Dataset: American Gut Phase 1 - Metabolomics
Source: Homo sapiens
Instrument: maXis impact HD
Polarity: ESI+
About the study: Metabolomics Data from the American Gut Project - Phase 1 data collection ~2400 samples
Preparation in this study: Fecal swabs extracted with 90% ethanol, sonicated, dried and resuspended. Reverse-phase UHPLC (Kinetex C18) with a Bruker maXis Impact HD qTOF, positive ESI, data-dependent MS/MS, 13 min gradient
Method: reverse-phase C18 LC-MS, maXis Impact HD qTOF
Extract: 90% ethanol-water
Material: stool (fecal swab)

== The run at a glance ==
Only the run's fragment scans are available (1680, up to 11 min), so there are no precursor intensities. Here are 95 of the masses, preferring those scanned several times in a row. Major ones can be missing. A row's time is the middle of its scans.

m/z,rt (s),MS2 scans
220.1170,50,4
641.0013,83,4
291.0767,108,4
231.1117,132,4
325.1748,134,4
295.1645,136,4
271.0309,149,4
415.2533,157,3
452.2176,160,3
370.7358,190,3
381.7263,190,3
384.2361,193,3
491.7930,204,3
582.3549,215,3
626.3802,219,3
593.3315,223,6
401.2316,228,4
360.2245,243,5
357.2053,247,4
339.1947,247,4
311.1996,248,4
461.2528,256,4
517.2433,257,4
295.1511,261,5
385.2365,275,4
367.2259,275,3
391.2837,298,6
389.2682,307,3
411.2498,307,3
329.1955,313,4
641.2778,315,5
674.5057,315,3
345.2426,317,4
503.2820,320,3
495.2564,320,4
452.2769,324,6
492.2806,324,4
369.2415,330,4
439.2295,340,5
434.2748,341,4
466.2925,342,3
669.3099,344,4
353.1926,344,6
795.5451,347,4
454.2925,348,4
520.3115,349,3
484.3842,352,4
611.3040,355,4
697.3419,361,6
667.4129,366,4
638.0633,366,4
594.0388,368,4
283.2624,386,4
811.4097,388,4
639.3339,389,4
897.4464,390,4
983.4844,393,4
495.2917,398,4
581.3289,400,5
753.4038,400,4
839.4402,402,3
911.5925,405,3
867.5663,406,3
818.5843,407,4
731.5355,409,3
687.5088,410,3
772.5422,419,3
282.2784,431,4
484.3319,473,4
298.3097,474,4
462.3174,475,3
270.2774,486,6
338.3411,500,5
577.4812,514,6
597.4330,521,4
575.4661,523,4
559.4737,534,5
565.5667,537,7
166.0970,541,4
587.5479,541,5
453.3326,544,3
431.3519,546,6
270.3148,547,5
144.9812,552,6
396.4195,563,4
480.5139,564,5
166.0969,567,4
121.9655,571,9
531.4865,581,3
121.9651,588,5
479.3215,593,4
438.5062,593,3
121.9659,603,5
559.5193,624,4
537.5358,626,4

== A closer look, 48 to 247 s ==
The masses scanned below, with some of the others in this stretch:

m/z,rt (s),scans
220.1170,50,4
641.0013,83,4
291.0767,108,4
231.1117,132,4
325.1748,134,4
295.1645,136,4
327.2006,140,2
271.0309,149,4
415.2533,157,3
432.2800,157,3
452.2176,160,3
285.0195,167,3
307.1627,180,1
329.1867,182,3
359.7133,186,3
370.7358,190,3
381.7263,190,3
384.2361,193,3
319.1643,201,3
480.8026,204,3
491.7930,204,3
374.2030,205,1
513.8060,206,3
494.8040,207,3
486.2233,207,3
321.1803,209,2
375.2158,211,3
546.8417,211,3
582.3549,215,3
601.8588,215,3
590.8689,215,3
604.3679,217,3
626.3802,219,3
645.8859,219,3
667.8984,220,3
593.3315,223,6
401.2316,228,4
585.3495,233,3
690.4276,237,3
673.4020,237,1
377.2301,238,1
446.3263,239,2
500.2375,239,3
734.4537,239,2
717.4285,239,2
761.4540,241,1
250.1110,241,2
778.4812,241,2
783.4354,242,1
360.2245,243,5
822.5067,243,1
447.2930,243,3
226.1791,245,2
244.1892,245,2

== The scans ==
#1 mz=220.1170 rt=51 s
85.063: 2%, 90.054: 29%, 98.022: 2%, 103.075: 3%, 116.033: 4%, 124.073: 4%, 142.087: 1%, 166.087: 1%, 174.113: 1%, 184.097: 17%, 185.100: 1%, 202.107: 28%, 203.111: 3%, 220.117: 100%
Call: [M+H]+, C9H17NO5, CC(C)(CO)C(O)C(=O)NCCC(=O)O, pantothenic acid [level 2] Stereochemistry is not determined. Compound class: Organic oxygen compounds > Organooxygen compounds.
Fragment ions: 90.054: C3H8NO2+; 103.075: C5H11O2+ (*C(O)C(C)(C)CO); 142.087: C7H12NO2+; 166.087: C9H12NO2+; 174.113: C8H16NO3+; 184.097: C9H14NO3+; 202.107: C9H16NO4+; 220.117: C9H18NO5+ precursor

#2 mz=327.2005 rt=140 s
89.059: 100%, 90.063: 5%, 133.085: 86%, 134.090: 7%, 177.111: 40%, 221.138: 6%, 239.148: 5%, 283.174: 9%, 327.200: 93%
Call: heptaethylene glycol, OCCOCCOCCOCCOCCOCCOCCO; C14H30O8, [M+H]+. No standard was run.
Fragment ions: 89.059: C4H9O2+ (*CCOCCO); 133.085: C6H13O3+ (*CCOCCOCCO); 221.138: C10H21O5+ (*CCOCCOCCOCCOCCO); 239.148: C10H23O6+ (*OCCOCCOCCOCCOCCO); 283.174: C12H27O7+; 327.200: C14H31O8+ precursor
Ranked candidates for C14H30O8 [M+H]+: heptaethylene glycol, OCCOCCOCCOCCOCCOCCOCCO, p=0.96; none of these, p=0.04

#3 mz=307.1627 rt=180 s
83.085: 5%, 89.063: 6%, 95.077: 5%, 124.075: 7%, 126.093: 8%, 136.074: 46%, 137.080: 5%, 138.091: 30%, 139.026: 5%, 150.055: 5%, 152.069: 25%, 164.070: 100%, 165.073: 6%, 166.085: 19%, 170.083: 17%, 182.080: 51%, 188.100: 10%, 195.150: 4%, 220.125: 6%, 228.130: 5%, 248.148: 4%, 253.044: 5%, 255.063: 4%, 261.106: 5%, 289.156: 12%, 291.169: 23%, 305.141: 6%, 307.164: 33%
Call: Ion formula C16H23N2O4+; adduct and structure open.
Fragment ions: 83.085: C6H11+; 124.075: C7H10NO+; 138.091: C8H12NO+; 150.055: C8H8NO2+; 164.070: C9H10NO2+; 166.085: C9H12NO2+; 170.083: C11H10N2+•; 182.080: C9H12NO3+; 307.164: C16H23N2O4+ precursor

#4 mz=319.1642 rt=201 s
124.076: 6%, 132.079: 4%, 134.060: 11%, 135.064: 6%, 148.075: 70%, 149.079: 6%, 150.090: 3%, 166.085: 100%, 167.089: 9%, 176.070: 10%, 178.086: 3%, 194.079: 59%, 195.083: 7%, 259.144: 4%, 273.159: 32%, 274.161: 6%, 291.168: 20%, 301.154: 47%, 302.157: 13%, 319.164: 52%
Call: C17H23N2O4+; most likely C17H22N2O4 as [M+H]+. No structure assigned.
Fragment ions: 124.076: C7H10NO+; 134.060: C8H8NO+; 135.064: C5H11O4+; 148.075: C9H10NO+; 166.085: C9H12NO2+; 176.070: C10H10NO2+; 273.159: C16H21N2O2+; 291.168: C16H23N2O3+; 301.154: C17H21N2O3+; 319.164: C17H23N2O4+ precursor

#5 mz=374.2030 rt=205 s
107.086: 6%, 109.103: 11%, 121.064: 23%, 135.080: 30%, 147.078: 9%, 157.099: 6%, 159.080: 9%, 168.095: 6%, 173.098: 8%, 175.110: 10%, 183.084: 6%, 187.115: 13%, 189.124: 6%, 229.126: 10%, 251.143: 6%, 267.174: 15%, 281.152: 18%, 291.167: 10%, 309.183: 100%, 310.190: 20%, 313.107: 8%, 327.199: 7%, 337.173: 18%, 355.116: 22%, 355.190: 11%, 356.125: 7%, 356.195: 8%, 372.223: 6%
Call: Formula only (level 4): C21H25F2N3O, [M+H]+.
Fragment ions: 135.080: C9H11O+; 159.080: C11H11O+; 175.110: C10H13N3+•; 251.143: C18H19O+; 267.174: C19H23O+; 281.152: C17H19N3O+•; 291.167: C17H21F2N2+; 309.183: C19H23N3O+•; 310.190: C19H24N3O+

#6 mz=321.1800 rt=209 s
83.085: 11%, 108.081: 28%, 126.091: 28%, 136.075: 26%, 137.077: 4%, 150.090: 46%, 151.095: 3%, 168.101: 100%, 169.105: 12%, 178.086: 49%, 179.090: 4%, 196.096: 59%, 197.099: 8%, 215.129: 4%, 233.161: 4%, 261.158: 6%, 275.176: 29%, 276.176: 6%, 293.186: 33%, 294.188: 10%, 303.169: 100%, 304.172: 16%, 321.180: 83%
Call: C17H25N2O4+; most likely C17H24N2O4 as [M+H]+. No structure assigned.
Fragment ions: 83.085: C6H11+; 108.081: C7H10N+; 126.091: C7H12NO+; 136.075: C8H10NO+; 150.090: C9H12NO+; 168.101: C9H14NO2+; 178.086: C10H12NO2+; 196.096: C10H14NO3+; 215.129: C11H19O4+; 275.176: C16H23N2O2+; 293.186: C16H25N2O3+; 303.169: C17H23N2O3+; 321.180: C17H25N2O4+ precursor

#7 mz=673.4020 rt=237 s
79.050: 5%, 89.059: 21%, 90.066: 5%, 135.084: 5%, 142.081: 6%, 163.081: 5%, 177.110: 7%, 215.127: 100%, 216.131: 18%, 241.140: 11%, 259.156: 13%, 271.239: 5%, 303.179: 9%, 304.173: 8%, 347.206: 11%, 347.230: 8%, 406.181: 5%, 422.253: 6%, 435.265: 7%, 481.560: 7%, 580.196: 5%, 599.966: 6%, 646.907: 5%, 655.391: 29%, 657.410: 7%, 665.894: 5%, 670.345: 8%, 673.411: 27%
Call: Tentative composition C31H61O15+. A better scan would help confirm this.
Fragment ions: 89.059: C4H9O2+; 215.127: C11H19O4+; 303.179: C15H27O6+; 347.206: C17H31O7+; 655.391: C31H59O14+

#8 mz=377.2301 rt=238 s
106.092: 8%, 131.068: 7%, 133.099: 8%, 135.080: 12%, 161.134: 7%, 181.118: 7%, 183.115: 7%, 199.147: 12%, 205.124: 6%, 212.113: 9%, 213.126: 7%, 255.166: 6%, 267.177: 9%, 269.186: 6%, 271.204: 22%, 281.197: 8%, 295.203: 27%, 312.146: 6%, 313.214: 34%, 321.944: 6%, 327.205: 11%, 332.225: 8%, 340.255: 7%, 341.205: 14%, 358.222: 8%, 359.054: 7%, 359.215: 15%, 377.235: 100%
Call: Precursor loses CH2O2 + H2O to 313.214.

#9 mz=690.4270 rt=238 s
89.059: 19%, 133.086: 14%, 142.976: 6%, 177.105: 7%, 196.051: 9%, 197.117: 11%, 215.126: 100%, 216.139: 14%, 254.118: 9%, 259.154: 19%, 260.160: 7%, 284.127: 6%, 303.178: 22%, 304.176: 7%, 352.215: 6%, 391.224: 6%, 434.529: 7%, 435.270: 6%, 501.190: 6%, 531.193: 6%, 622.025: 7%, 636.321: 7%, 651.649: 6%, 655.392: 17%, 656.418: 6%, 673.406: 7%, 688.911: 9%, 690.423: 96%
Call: C31H64NO15+; most likely C31H60O15 as [M+NH4]+. No structure assigned. A better scan would help confirm this.
Fragment ions: 89.059: C4H9O2+; 133.086: C6H13O3+; 197.117: C11H17O3+; 216.139: C14H18NO+; 254.118: C16H16NO2+; 259.154: C13H23O5+; 284.127: C17H18NO3+; 303.178: C15H27O6+; 304.176: C14H26NO6+; 655.392: C31H59O14+; 690.423: C31H64NO15+ precursor
Ranked candidates for C31H60O15 [M+NH4]+: O=C(O)CCCCCCCC(=O)OCCOCCOCCOCCOCCOCCOCCOCCOCCOCCOCCO (in silico), p=0.16; none of these, p=0.84

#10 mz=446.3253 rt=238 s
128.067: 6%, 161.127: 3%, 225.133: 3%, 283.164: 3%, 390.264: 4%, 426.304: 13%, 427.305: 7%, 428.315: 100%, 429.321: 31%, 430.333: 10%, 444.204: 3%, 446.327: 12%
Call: Ion formula C27H44NO4+; adduct and structure open. Class: Steroids and steroid derivatives.
Fragment ions: 390.264: C23H36NO4+; 428.315: C27H42NO3+; 429.321: C27H43NO3+•; 446.327: C27H44NO4+ precursor

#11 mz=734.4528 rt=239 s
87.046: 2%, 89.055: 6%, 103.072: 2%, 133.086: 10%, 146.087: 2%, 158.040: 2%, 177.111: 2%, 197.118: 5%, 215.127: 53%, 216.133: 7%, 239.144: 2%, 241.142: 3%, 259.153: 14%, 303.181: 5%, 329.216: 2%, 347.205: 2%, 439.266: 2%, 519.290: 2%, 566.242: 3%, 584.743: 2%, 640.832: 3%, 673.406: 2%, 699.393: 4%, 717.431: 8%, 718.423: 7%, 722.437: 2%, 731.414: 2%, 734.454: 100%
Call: C33H68NO16+; most likely C33H64O16 as [M+NH4]+. No structure assigned.
Fragment ions: 133.086: C6H13O3+; 177.111: C8H17O4+; 197.118: C11H17O3+; 215.127: C11H19O4+; 239.144: C17H19O+; 241.142: C13H21O4+; 259.153: C13H23O5+; 303.181: C15H27O6+; 347.205: C17H31O7+; 718.423: C32H64NO16+; 734.454: C33H68NO16+ precursor
Ranked candidates for C33H64O16 [M+NH4]+: O=C(O)CCCCCCCC(=O)OCCOCCOCCOCCOCCOCCOCCOCCOCCOCCOCCOCCO (in silico), p=0.19; none of these, p=0.81

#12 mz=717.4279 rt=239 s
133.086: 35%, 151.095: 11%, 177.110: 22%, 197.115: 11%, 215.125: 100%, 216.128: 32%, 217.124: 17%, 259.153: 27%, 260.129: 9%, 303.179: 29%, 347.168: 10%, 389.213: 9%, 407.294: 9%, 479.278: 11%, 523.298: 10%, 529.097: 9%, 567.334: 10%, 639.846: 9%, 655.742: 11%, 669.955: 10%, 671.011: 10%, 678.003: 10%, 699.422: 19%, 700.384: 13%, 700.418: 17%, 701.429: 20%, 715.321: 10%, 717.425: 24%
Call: Elutes with scan 11, and the two masses fit one molecule, C33H64O16, as [M+NH4]+ there and [M+H]+ here. So this ion is probably C33H65O16+.

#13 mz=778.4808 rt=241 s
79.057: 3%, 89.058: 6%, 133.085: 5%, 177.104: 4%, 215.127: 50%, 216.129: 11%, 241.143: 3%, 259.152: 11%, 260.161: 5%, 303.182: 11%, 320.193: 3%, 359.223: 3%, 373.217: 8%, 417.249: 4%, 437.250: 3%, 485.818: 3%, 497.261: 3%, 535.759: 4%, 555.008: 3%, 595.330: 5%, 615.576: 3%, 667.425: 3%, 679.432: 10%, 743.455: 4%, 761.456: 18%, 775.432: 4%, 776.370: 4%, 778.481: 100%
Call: Ion formula C35H72NO17+; adduct and structure open. A better scan would help confirm this.
Fragment ions: 215.127: C11H19O4+; 241.143: C13H21O4+; 303.182: C18H25NO3+•; 373.217: C26H29O2+; 417.249: C21H37O8+; 667.425: C33H63O13+; 778.481: C35H72NO17+ precursor

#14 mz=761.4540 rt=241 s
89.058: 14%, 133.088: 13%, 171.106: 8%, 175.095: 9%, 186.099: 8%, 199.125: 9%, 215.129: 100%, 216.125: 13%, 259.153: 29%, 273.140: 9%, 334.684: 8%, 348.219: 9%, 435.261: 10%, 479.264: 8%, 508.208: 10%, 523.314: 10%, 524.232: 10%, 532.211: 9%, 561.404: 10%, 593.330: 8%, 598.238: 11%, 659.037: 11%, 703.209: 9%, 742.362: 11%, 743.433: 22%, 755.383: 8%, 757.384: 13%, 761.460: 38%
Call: Ion formula C35H69O17+; adduct and structure open. A better scan would help confirm this.

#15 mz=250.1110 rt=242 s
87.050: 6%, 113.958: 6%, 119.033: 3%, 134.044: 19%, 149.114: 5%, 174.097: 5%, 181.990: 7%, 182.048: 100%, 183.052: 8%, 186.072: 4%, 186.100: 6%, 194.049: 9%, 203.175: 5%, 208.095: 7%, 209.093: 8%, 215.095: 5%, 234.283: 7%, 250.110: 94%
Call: Tentative formulas, best first: C10H20NO4S+ 0.20. Precursor loses C5H8 to 182.048.

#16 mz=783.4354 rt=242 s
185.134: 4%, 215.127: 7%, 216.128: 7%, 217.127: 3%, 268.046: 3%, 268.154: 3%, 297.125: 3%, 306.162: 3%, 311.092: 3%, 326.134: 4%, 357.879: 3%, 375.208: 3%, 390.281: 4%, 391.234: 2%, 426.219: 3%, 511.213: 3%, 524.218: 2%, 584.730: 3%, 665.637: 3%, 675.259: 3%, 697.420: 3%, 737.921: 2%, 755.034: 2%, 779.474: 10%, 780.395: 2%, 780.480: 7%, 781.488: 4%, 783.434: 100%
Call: Ion formula C35H68NaO17+; adduct and structure open. Another ion of the same compound would help confirm this.

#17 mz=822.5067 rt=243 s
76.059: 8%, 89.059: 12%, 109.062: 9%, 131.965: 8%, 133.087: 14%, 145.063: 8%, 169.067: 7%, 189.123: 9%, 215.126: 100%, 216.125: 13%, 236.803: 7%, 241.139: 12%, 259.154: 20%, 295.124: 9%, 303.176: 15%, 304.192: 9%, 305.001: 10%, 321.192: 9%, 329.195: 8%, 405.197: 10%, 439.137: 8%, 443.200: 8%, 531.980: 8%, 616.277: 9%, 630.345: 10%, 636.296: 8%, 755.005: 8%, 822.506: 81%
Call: Ion formula C37H76NO18+; adduct and structure open. A better scan would help confirm this.

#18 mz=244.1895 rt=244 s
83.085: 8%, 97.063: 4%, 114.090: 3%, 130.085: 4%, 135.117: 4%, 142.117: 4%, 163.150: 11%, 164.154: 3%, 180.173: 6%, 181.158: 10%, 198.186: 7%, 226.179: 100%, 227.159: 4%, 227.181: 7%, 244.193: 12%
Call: [M+H]+ of C13H25NO3; a weak lead is N-Undecanoylglycine, CCCCCCCCCCC(=O)NCC(=O)O or something close to it. A better scan would help confirm this.
Fragment ions: 83.085: C6H11+; 130.085: C6H12NO2+; 181.158: C12H21O+; 198.186: C12H24NO+; 226.179: C13H24NO2+; 244.193: C13H26NO3+ precursor
Ranked candidates for C13H25NO3 [M+H]+: N-Undecanoylglycine, CCCCCCCCCCC(=O)NCC(=O)O, p=0.35; none of these, p=0.65

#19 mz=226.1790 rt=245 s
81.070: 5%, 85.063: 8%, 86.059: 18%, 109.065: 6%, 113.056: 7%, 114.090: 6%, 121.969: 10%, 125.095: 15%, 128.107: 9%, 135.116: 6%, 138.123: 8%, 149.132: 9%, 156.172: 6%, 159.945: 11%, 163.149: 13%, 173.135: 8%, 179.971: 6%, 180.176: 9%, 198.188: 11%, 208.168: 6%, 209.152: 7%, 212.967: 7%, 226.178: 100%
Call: Ion formula C13H24NO2+; adduct and structure open. A better scan would help confirm this.

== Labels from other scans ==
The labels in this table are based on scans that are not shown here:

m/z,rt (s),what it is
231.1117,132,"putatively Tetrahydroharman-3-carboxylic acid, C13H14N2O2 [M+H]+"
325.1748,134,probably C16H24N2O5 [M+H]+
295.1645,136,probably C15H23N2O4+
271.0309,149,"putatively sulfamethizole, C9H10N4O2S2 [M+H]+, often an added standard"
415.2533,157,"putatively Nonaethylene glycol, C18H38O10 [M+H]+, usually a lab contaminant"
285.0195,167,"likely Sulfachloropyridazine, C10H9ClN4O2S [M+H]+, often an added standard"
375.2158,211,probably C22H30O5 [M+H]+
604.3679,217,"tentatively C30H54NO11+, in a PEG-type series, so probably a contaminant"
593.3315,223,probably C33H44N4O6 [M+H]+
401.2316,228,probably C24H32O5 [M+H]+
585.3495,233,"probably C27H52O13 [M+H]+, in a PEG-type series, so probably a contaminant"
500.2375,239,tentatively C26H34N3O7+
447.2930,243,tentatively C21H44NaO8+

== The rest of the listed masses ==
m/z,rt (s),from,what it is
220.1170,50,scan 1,"putatively pantothenic acid, C9H17NO5 [M+H]+"
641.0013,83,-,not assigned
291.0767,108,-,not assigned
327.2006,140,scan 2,"heptaethylene glycol, C14H30O8 [M+H]+, usually a lab contaminant"
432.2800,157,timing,"probably [M+NH4]+ of the molecule that gives 415.2533 (putatively Nonaethylene glycol), usually a lab contaminant"
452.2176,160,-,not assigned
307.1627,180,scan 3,C16H23N2O4+
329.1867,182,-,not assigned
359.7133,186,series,"probably an ethoxylated polymer, in a series with steps of C2H4O"
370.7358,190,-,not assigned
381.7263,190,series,"probably an ethoxylated polymer, in a series with steps of C2H4O"
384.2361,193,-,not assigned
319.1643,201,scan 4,probably C17H22N2O4 [M+H]+
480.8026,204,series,"probably an ethoxylated polymer, in a series with steps of C2H4O"
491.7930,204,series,"probably an ethoxylated polymer, in a series with steps of C2H4O"
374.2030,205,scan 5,probably C21H25F2N3O [M+H]+
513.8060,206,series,"probably an ethoxylated polymer, in a series with steps of C2H4O"
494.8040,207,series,"probably an ethoxylated polymer, in a series with steps of C2H4O"
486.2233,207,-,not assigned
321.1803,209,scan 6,probably C17H24N2O4 [M+H]+
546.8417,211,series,"probably an ethoxylated polymer, in a series with steps of C2H4O"
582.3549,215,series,"probably an ethoxylated polymer, in a series with steps of C2H4O"
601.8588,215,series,"probably an ethoxylated polymer, in a series with steps of C2H4O"
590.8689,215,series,"probably an ethoxylated polymer, in a series with steps of C2H4O"
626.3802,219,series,"probably an ethoxylated polymer, in a series with steps of C2H4O"
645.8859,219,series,"probably an ethoxylated polymer, in a series with steps of C2H4O"
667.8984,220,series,"probably an ethoxylated polymer, in a series with steps of C2H4O"
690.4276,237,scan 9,probably C31H60O15 [M+NH4]+
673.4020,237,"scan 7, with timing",probably [M+H]+ of the molecule that gives 690.4276 (C31H60O15)
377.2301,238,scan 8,not assigned
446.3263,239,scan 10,C27H44NO4+
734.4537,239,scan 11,probably C33H64O16 [M+NH4]+
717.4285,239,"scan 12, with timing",probably [M+H]+ of the molecule that gives 734.4537 (C33H64O16)
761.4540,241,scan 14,"probably C35H69O17+, in a PEG-type series, so probably a contaminant"
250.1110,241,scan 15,not assigned
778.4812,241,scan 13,probably C35H72NO17+
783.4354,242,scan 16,probably C35H68NaO17+
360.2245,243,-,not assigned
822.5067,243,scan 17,probably C37H76NO18+
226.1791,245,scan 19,probably C13H24NO2+
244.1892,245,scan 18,"tentatively N-Undecanoylglycine or an isomer, C13H25NO3 [M+H]+"

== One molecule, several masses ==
- At 157 s, 2 masses probably come from one molecule, putatively Nonaethylene glycol (C18H38O10), usually a lab contaminant: 415.2533 [M+H]+ and 432.2800 [M+NH4]+.
- At 237 s, 2 masses probably come from one molecule, C31H60O15: 690.4276 [M+NH4]+ and 673.4020 [M+H]+.
- At 239 s, 2 masses probably come from one molecule, C33H64O16: 734.4537 [M+NH4]+ and 717.4285 [M+H]+.